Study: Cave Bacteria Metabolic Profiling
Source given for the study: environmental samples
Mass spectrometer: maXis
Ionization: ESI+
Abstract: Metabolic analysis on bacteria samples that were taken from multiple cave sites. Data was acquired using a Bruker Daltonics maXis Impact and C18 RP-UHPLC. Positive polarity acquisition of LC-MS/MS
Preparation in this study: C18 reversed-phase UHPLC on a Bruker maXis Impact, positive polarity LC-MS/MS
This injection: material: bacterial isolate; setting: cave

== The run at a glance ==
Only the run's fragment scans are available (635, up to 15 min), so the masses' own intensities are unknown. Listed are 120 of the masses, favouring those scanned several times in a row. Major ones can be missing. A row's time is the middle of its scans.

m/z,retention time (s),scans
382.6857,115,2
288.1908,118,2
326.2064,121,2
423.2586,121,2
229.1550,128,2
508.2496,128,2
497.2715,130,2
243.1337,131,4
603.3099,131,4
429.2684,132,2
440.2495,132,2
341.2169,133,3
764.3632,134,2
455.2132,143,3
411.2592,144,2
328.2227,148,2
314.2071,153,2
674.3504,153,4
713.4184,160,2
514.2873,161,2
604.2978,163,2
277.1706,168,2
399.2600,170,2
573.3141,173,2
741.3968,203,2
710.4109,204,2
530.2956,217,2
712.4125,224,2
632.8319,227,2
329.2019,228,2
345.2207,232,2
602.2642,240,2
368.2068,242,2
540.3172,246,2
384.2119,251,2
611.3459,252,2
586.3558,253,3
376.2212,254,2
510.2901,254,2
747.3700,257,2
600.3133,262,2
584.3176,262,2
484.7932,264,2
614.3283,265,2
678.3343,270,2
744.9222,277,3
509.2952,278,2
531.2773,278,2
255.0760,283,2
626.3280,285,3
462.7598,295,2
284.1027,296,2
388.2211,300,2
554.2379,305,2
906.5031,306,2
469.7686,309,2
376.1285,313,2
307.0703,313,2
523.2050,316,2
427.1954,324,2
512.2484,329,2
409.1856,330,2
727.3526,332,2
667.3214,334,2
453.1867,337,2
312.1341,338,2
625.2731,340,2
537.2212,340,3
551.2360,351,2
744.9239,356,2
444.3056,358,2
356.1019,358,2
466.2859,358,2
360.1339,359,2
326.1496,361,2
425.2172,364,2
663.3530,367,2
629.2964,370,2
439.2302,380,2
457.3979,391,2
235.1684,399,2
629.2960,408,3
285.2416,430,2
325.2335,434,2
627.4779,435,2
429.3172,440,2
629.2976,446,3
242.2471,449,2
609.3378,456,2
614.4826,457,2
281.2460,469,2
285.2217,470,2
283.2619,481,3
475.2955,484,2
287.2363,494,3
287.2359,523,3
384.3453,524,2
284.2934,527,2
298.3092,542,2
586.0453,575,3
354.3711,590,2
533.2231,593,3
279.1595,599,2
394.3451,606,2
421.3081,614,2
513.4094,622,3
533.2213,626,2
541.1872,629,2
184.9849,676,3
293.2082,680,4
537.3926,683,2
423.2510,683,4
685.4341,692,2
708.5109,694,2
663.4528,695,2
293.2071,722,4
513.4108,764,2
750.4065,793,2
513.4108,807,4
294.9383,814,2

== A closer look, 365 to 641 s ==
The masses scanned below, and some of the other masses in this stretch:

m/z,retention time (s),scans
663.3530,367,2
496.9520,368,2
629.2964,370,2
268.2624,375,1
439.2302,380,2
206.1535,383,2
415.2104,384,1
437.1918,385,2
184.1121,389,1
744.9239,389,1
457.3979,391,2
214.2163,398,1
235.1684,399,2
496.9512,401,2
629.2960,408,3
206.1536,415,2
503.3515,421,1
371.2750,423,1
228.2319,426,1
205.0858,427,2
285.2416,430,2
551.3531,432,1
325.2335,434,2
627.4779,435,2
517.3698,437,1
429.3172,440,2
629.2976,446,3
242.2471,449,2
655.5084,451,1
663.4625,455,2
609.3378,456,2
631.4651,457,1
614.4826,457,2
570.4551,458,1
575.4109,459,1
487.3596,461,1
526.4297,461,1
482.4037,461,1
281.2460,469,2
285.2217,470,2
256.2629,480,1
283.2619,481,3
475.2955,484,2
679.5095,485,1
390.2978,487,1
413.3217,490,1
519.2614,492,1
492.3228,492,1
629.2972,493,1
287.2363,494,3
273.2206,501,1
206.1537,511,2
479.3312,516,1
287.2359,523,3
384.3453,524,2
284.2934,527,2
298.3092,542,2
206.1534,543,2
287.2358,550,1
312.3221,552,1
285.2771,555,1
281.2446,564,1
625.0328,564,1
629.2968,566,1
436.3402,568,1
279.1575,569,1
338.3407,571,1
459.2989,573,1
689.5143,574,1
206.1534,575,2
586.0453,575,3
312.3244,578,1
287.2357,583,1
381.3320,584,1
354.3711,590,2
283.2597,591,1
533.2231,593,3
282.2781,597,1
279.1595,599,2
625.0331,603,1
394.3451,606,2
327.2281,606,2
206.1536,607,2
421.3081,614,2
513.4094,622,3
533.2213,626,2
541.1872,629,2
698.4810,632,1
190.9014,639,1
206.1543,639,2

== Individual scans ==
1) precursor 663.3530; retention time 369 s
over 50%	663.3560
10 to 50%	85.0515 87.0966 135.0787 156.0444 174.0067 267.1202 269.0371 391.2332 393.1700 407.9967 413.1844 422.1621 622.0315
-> Tentative composition C30H56NaO14+. Another ion of the same compound would help confirm this.

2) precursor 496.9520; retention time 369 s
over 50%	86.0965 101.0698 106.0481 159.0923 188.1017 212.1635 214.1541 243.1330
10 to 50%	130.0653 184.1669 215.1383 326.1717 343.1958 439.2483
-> By mass alone: 106.0481 C3H8NO3+, 101.0698 C4H9N2O+, 86.0965 C5H12N+.

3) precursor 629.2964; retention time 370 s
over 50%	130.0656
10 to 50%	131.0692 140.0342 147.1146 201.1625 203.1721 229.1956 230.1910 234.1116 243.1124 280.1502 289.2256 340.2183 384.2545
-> Unassigned.

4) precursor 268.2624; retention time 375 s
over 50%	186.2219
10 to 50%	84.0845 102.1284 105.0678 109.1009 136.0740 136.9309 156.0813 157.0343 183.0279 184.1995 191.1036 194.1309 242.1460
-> By mass alone: 102.1284 C6H16N+.

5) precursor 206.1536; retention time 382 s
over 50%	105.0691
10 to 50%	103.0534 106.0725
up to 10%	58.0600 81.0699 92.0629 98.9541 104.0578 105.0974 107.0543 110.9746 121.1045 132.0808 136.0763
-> Tentative composition C13H20NO+. (p = 0.84).
Fragment ions:
- 136.0763 C8H10NO+ loss of C5H10
- 132.0808 C9H10N+ loss of C4H10O
- 105.0691 C8H9+ loss of C5H11NO
- 103.0534 C8H7+ loss of C5H13NO
- 81.0699 C6H9+ loss of C7H11NO

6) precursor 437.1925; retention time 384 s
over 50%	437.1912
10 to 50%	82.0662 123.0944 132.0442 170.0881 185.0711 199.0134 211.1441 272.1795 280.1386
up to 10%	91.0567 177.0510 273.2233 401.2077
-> Tentative composition C24H30NaO6+. Another ion of the same compound would help confirm this.

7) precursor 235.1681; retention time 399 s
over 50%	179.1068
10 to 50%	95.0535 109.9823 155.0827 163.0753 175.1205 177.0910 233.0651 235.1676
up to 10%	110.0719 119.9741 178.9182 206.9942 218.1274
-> Tentative composition C15H23O2+. (p = 0.60).
Fragment ions:
- 235.1676 C15H23O2+ (precursor)
- 179.1068 C11H15O2+ loss of C4H8
- 177.0910 C11H13O2+ loss of C4H10
- 163.0753 C10H11O2+ loss of C5H12

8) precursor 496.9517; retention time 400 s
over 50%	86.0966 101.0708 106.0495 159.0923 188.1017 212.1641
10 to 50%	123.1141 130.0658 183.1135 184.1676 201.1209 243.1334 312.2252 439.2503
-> By mass alone: 106.0495 C3H8NO3+, 101.0708 C4H9N2O+, 86.0966 C5H12N+.

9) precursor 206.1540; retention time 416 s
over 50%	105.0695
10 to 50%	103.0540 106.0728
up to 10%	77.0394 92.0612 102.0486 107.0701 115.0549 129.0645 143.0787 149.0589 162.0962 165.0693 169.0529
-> Tentative composition C13H20NO+. (p = 0.84).
Fragment ions:
- 105.0695 C8H9+ loss of C5H11NO
- 103.0540 C8H7+ loss of C5H13NO
- 77.0394 C6H5+ loss of C7H15NO

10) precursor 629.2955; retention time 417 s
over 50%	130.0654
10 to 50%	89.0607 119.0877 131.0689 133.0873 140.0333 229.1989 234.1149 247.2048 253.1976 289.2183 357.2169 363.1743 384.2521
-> By mass alone: 89.0607 C4H9O2+.

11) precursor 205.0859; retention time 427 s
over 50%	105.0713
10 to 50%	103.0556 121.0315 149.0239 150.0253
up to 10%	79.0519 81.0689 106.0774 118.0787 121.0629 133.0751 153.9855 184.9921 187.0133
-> Ion C12H13O3+, likely [M+H]+ of C12H12O3; structure open. (p = 0.77).
Fragment ions:
- 149.0239 C8H5O3+ loss of C4H8
- 105.0713 C8H9+ loss of C4H4O3
- 103.0556 C8H7+ loss of C4H6O3
- 81.0689 C6H9+ loss of C6H4O3

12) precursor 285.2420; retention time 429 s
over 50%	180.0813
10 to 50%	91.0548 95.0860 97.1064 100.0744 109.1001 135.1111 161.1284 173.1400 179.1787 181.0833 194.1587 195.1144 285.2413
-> No annotation.

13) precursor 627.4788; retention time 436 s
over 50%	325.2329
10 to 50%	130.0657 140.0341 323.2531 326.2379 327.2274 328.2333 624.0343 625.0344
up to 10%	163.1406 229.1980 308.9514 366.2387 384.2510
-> Tentative composition C34H68NaO8+. A better scan would help confirm this. (p = 0.74).
Fragment ions:
- 325.2329 C17H34NaO4+
- 323.2531 C18H36NaO3+
- 229.1980 C17H25+

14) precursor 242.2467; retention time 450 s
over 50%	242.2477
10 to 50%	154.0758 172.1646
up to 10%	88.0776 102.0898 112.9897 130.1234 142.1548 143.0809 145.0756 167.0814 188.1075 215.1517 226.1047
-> Tentative composition C15H32NO+. A better scan would help confirm this.

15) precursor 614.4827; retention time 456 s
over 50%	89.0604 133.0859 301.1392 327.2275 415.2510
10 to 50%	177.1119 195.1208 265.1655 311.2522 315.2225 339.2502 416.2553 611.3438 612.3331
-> Tentative composition C31H68NO10+. (p = 0.58).
Fragment ions:
- 415.2510 C18H39O10+ loss of C13H29N
- 265.1655 C12H25O6+
- 195.1208 C8H19O5+
- 177.1119 C8H17O4+
- 133.0859 C6H13O3+
- 89.0604 C4H9O2+

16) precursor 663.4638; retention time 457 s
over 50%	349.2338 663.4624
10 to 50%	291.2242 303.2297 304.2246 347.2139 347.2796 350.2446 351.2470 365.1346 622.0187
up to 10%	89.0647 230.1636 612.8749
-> Tentative composition C33H68NaO11+. Another ion of the same compound would help confirm this. (p = 0.66).
Fragment ions:
- 663.4624 C33H68NaO11+ (precursor)
- 347.2796 C19H39O5+

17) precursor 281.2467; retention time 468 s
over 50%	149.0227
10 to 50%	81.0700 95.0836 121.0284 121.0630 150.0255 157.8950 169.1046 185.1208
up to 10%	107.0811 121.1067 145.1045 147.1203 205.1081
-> Tentative composition C18H33O2+. A better scan would help confirm this. Much of the strong signal is not assigned to this ion.

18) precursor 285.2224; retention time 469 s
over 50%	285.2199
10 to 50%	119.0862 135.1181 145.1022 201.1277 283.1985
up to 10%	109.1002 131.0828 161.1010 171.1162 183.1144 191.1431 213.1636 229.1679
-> Tentative composition C20H29O+.

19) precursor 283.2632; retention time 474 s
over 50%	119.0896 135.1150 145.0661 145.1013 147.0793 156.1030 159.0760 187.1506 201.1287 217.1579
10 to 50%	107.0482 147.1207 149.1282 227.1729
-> Tentative composition C18H35O2+. A better scan would help confirm this. Much of the strong signal is not assigned to this ion.

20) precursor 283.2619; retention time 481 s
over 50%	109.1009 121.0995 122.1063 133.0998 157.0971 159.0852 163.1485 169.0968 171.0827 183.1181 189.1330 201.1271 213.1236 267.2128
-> Ion formula C18H35O2+; adduct and structure open. A better scan would help confirm this. Much of the strong signal is not assigned to this ion.

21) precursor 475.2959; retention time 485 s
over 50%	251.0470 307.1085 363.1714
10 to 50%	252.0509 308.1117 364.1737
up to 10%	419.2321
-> Tentatively bis(2,4-ditert-butylphenyl) hydrogen phosphate, CC(C)(C)c1ccc(OP(=O)(O)Oc2ccc(C(C)(C)C)cc2C(C)(C)C)c(C(C)(C)C)c1 (C28H43O4P, [M+H]+). (p = 0.56).
Fragment ions:
- 419.2321 C24H36O4P+ loss of C4H8
- 363.1714 C20H28O4P+ loss of C8H16
- 307.1085 C16H20O4P+ loss of C12H24
Possible structures for C28H43O4P [M+H]+ (probability):
- bis(2,4-ditert-butylphenyl) hydrogen phosphate, CC(C)(C)c1ccc(OP(=O)(O)Oc2ccc(C(C)(C)C)cc2C(C)(C)C)c(C(C)(C)C)c1, p=0.56
- not listed, p=0.44

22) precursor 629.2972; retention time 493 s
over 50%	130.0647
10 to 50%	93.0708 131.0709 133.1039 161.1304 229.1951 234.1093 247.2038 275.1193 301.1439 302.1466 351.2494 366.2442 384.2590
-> By mass alone: 93.0708 C7H9+.

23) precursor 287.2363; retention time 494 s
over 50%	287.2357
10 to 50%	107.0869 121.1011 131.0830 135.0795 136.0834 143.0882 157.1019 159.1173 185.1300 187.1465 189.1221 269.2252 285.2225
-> Ion formula C20H31O+; adduct and structure open.

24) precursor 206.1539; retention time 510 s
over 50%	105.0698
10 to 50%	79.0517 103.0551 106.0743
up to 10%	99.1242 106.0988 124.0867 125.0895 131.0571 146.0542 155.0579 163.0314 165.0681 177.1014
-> Ion formula C13H20NO+; adduct and structure open. A better scan would help confirm this. (p = 0.98).
Fragment ions:
- 105.0698 C8H9+ loss of C5H11NO
- 103.0551 C8H7+ loss of C5H13NO

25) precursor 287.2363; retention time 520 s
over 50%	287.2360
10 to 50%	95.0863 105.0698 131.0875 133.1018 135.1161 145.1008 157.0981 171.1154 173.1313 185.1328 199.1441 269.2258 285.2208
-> Ion formula C20H31O+; adduct and structure open. (p = 1.00).
Fragment ions:
- 287.2360 C20H31O+ (precursor)
- 269.2258 C20H29+ loss of H2O
- 185.1328 C14H17+ loss of C6H14O
- 173.1313 C13H17+ loss of C7H14O
- 171.1154 C13H15+ loss of C7H16O
- 145.1008 C11H13+ loss of C9H18O
- 135.1161 C10H15+ loss of C10H16O
- 133.1018 C10H13+ loss of C10H18O
- 131.0875 C10H11+ loss of C10H20O
- 105.0698 C8H9+ loss of C12H22O
- 95.0863 C7H11+ loss of C13H20O

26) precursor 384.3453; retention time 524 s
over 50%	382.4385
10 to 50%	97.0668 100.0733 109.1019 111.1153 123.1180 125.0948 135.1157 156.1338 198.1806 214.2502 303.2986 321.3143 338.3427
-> Ion formula C23H46NO3+; adduct and structure open. A better scan would help confirm this.

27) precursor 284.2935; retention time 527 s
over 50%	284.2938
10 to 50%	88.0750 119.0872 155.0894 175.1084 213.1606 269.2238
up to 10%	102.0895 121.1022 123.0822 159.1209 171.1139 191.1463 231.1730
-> Tentative composition C18H38NO+. A better scan would help confirm this.

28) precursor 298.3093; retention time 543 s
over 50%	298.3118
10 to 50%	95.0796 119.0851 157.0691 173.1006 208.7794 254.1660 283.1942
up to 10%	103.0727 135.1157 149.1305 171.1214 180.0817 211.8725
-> Tentative composition C19H40NO+. A better scan would help confirm this.

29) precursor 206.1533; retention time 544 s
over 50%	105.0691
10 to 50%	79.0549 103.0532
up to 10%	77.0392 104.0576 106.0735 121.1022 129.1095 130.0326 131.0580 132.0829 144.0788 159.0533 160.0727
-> Ion formula C13H20NO+; adduct and structure open. A better scan would help confirm this. (p = 0.98).
Fragment ions:
- 121.1022 C9H13+ loss of C4H7NO
- 105.0691 C8H9+ loss of C5H11NO
- 103.0532 C8H7+ loss of C5H13NO
- 79.0549 C6H7+ loss of C7H13NO
- 77.0392 C6H5+ loss of C7H15NO

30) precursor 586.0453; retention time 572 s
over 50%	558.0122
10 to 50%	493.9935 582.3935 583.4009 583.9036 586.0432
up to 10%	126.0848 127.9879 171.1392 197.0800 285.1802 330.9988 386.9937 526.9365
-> Neutral losses: C2H4 to 558.0122.

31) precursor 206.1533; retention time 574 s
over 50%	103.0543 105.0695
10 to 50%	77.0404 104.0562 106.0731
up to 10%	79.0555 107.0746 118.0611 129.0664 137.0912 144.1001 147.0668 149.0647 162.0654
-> Tentative composition C13H20NO+. (p = 0.84).
Fragment ions:
- 105.0695 C8H9+ loss of C5H11NO
- 103.0543 C8H7+ loss of C5H13NO
- 79.0555 C6H7+ loss of C7H13NO
- 77.0404 C6H5+ loss of C7H15NO

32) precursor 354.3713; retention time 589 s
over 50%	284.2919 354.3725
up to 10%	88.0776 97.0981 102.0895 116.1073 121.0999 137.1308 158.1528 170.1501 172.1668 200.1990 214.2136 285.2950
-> Ion C23H48NO+, likely [M+H]+ of C23H47NO; structure open. (p = 0.81).
Fragment ions:
- 354.3725 C23H48NO+ (precursor)
- 284.2919 C18H38NO+ loss of C5H10
- 200.1990 C12H26NO+ loss of C11H22
- 158.1528 C9H20NO+ loss of C14H28
- 137.1308 C10H17+
- 121.0999 C9H13+
- 116.1073 C6H14NO+
- 88.0776 C4H10NO+
Possible structures for C23H47NO [M+H]+ (probability):
- amylamine-C18:0, CCCCCCCCCCCCCCCCCC(=O)NCCCCC, p=0.10
- N-(3-methylbutyl)octadecanamide, CCCCCCCCCCCCCCCCCC(=O)NCCC(C)C, p=0.09
- not listed, p=0.81

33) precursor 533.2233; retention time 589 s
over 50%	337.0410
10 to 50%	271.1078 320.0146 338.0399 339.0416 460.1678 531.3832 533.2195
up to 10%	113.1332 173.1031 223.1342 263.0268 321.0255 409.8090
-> By mass alone: 113.1332 C8H17+.

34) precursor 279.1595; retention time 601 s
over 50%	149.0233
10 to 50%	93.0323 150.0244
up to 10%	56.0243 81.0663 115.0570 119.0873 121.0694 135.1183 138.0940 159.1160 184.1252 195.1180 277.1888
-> Ion C16H23O4+, likely [M+H]+ of C16H22O4; structure open. (p = 0.84). Class: Benzene and substituted derivatives.
Fragment ions:
- 195.1180 C15H15+
- 159.1160 C12H15+ loss of C4H8O4
- 149.0233 C8H5O3+ loss of C8H18O
- 135.1183 C10H15+ loss of C6H8O4
- 119.0873 C9H11+ loss of C7H12O4
- 93.0323 C6H5O+ loss of C10H18O3
Possible structures for C16H22O4 [M+H]+ (probability):
- Octyl hydrogen phthalate, CCCCCCCCOC(=O)c1ccccc1C(=O)O, p=0.24
- Dibutyl phthalate, CCCCOC(=O)c1ccccc1C(=O)OCCCC, p=0.08
- Butyl isobutyl phthalate, CCCCOC(=O)c1ccccc1C(=O)OCC(C)C, p=0.04
- not listed, p=0.64

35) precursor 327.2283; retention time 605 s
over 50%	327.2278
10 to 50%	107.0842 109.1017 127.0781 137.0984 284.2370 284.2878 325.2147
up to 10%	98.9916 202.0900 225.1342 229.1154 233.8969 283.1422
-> Tentative composition C20H32NaO2+. Another ion of the same compound would help confirm this.

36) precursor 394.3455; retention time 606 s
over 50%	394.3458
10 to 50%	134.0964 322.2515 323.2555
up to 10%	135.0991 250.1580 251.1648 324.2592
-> Tentatively DODPA, CC(C)(C)CC(C)(C)c1ccc(Nc2ccc(C(C)(C)CC(C)(C)C)cc2)cc1 (C28H43N, [M+H]+). (p = 0.69). Class: Benzene and substituted derivatives.
Fragment ions:
- 394.3458 C28H44N+ (precursor)
- 322.2515 C23H32N+ loss of C5H12
- 134.0964 C9H12N+
Possible structures for C28H43N [M+H]+ (probability):
- DODPA, CC(C)(C)CC(C)(C)c1ccc(Nc2ccc(C(C)(C)CC(C)(C)C)cc2)cc1, p=0.69
- CCCCCC(C)(C)c1ccc(Nc2ccc(C(C)(C)CCCCC)cc2)cc1, p=0.12
- CCC(C)(C)C(C)(C)c1ccc(Nc2ccc(C(C)(C)C(C)(C)CC)cc2)cc1, p=0.04
- not listed, p=0.15

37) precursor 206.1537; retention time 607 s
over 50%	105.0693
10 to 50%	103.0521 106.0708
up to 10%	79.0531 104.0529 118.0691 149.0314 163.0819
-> Ion formula C13H20NO+; adduct and structure open. A better scan would help confirm this. (p = 0.98).
Fragment ions:
- 105.0693 C8H9+ loss of C5H11NO
- 79.0531 C6H7+ loss of C7H13NO

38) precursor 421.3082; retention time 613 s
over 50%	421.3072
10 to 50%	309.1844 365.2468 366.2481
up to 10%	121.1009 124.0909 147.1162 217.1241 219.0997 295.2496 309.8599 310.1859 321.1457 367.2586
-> Neutral losses: C4H8 to 365.2468. Formula candidates: C24H41N2O4+ 0.10.

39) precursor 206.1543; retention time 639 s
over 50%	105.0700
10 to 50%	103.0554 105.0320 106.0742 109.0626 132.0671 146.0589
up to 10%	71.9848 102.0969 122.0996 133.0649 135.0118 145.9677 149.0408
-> Tentative composition C13H20NO+. (p = 0.84).
Fragment ions:
- 133.0649 C9H9O+ loss of C4H11N
- 105.0700 C8H9+ loss of C5H11NO
- 105.0320 C7H5O+ loss of C6H15N
- 103.0554 C8H7+ loss of C5H13NO

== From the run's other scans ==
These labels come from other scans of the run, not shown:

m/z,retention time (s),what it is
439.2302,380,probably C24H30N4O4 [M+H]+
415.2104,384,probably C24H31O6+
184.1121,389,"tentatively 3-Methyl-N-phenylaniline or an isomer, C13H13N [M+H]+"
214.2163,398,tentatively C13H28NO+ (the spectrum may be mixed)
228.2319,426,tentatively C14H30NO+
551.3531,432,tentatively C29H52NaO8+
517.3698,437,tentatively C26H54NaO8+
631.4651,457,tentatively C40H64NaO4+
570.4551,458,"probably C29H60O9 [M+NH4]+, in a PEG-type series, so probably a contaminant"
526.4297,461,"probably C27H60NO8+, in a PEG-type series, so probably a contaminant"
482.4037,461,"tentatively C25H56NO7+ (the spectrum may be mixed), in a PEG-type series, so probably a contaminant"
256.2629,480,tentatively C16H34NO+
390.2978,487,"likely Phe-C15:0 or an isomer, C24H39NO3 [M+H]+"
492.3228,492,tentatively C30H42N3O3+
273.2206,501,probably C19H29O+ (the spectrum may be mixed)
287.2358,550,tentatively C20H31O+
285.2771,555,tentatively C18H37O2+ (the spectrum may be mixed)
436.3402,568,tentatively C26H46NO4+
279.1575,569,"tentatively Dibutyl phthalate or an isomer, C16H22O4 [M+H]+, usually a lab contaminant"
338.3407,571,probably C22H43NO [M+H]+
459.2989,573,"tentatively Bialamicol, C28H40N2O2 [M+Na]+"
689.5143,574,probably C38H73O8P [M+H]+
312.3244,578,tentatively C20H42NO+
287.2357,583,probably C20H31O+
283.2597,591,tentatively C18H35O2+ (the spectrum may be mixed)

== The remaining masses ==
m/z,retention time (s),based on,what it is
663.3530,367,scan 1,tentatively C30H56NaO14+
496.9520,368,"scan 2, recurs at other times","not assigned (perhaps background, or a peak's tail)"
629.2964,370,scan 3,not assigned
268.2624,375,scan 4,not assigned
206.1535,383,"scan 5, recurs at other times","tentatively C13H20NO+ (perhaps background, or a peak's tail)"
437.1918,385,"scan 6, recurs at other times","tentatively C24H30NaO6+ (perhaps background, or a peak's tail)"
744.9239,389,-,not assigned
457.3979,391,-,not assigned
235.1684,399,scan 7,tentatively C15H23O2+
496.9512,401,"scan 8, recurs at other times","not assigned (perhaps background, or a peak's tail)"
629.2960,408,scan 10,not assigned
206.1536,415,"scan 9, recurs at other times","tentatively C13H20NO+ (perhaps background, or a peak's tail)"
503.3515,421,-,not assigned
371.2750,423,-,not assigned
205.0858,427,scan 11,probably C12H12O3 [M+H]+
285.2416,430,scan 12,not assigned
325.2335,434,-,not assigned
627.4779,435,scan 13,tentatively C34H68NaO8+
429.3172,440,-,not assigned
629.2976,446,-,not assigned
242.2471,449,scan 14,tentatively C15H32NO+
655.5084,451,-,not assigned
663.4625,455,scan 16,tentatively C33H68NaO11+
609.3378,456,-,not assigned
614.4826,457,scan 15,"tentatively C31H68NO10+, in a PEG-type series, so probably a contaminant"
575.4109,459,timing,"probably [M+Na]+ of the molecule that gives 570.4551 (C29H60O9), in a PEG-type series, so probably a contaminant"
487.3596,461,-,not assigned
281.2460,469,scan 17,tentatively C18H33O2+ (the spectrum may be mixed)
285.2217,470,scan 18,tentatively C20H29O+
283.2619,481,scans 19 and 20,tentatively C18H35O2+ (the spectrum may be mixed)
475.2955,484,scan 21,"tentatively bis(2,4-ditert-butylphenyl) hydrogen phosphate, C28H43O4P [M+H]+, usually a lab contaminant"
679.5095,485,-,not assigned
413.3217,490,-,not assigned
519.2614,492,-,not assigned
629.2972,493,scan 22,not assigned
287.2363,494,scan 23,probably C20H31O+
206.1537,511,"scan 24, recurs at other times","probably C13H20NO+ (perhaps background, or a peak's tail)"
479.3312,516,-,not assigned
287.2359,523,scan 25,C20H31O+
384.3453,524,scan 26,probably C23H46NO3+
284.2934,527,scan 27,tentatively C18H38NO+
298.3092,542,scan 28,tentatively C19H40NO+
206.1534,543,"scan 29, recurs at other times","probably C13H20NO+ (perhaps background, or a peak's tail)"
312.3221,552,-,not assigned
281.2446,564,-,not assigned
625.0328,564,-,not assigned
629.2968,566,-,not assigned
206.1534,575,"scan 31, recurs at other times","tentatively C13H20NO+ (perhaps background, or a peak's tail)"
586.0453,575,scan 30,not assigned
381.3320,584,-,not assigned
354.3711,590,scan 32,probably C23H47NO [M+H]+
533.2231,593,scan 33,not assigned
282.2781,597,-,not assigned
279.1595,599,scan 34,probably C16H22O4 [M+H]+
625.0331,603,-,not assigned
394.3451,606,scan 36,"tentatively DODPA, C28H43N [M+H]+, usually a lab contaminant"
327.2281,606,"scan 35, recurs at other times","tentatively C20H32NaO2+ (perhaps background, or a peak's tail)"
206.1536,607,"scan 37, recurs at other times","probably C13H20NO+ (perhaps background, or a peak's tail)"
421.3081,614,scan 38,not assigned
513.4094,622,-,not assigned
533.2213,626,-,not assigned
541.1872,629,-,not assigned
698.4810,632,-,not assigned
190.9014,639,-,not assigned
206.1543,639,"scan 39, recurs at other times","tentatively C13H20NO+ (perhaps background, or a peak's tail)"

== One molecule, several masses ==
- At 458 s, 2 masses probably come from one molecule, C29H60O9, in a PEG-type series, so probably a contaminant: 570.4551 [M+NH4]+ and 575.4109 [M+Na]+.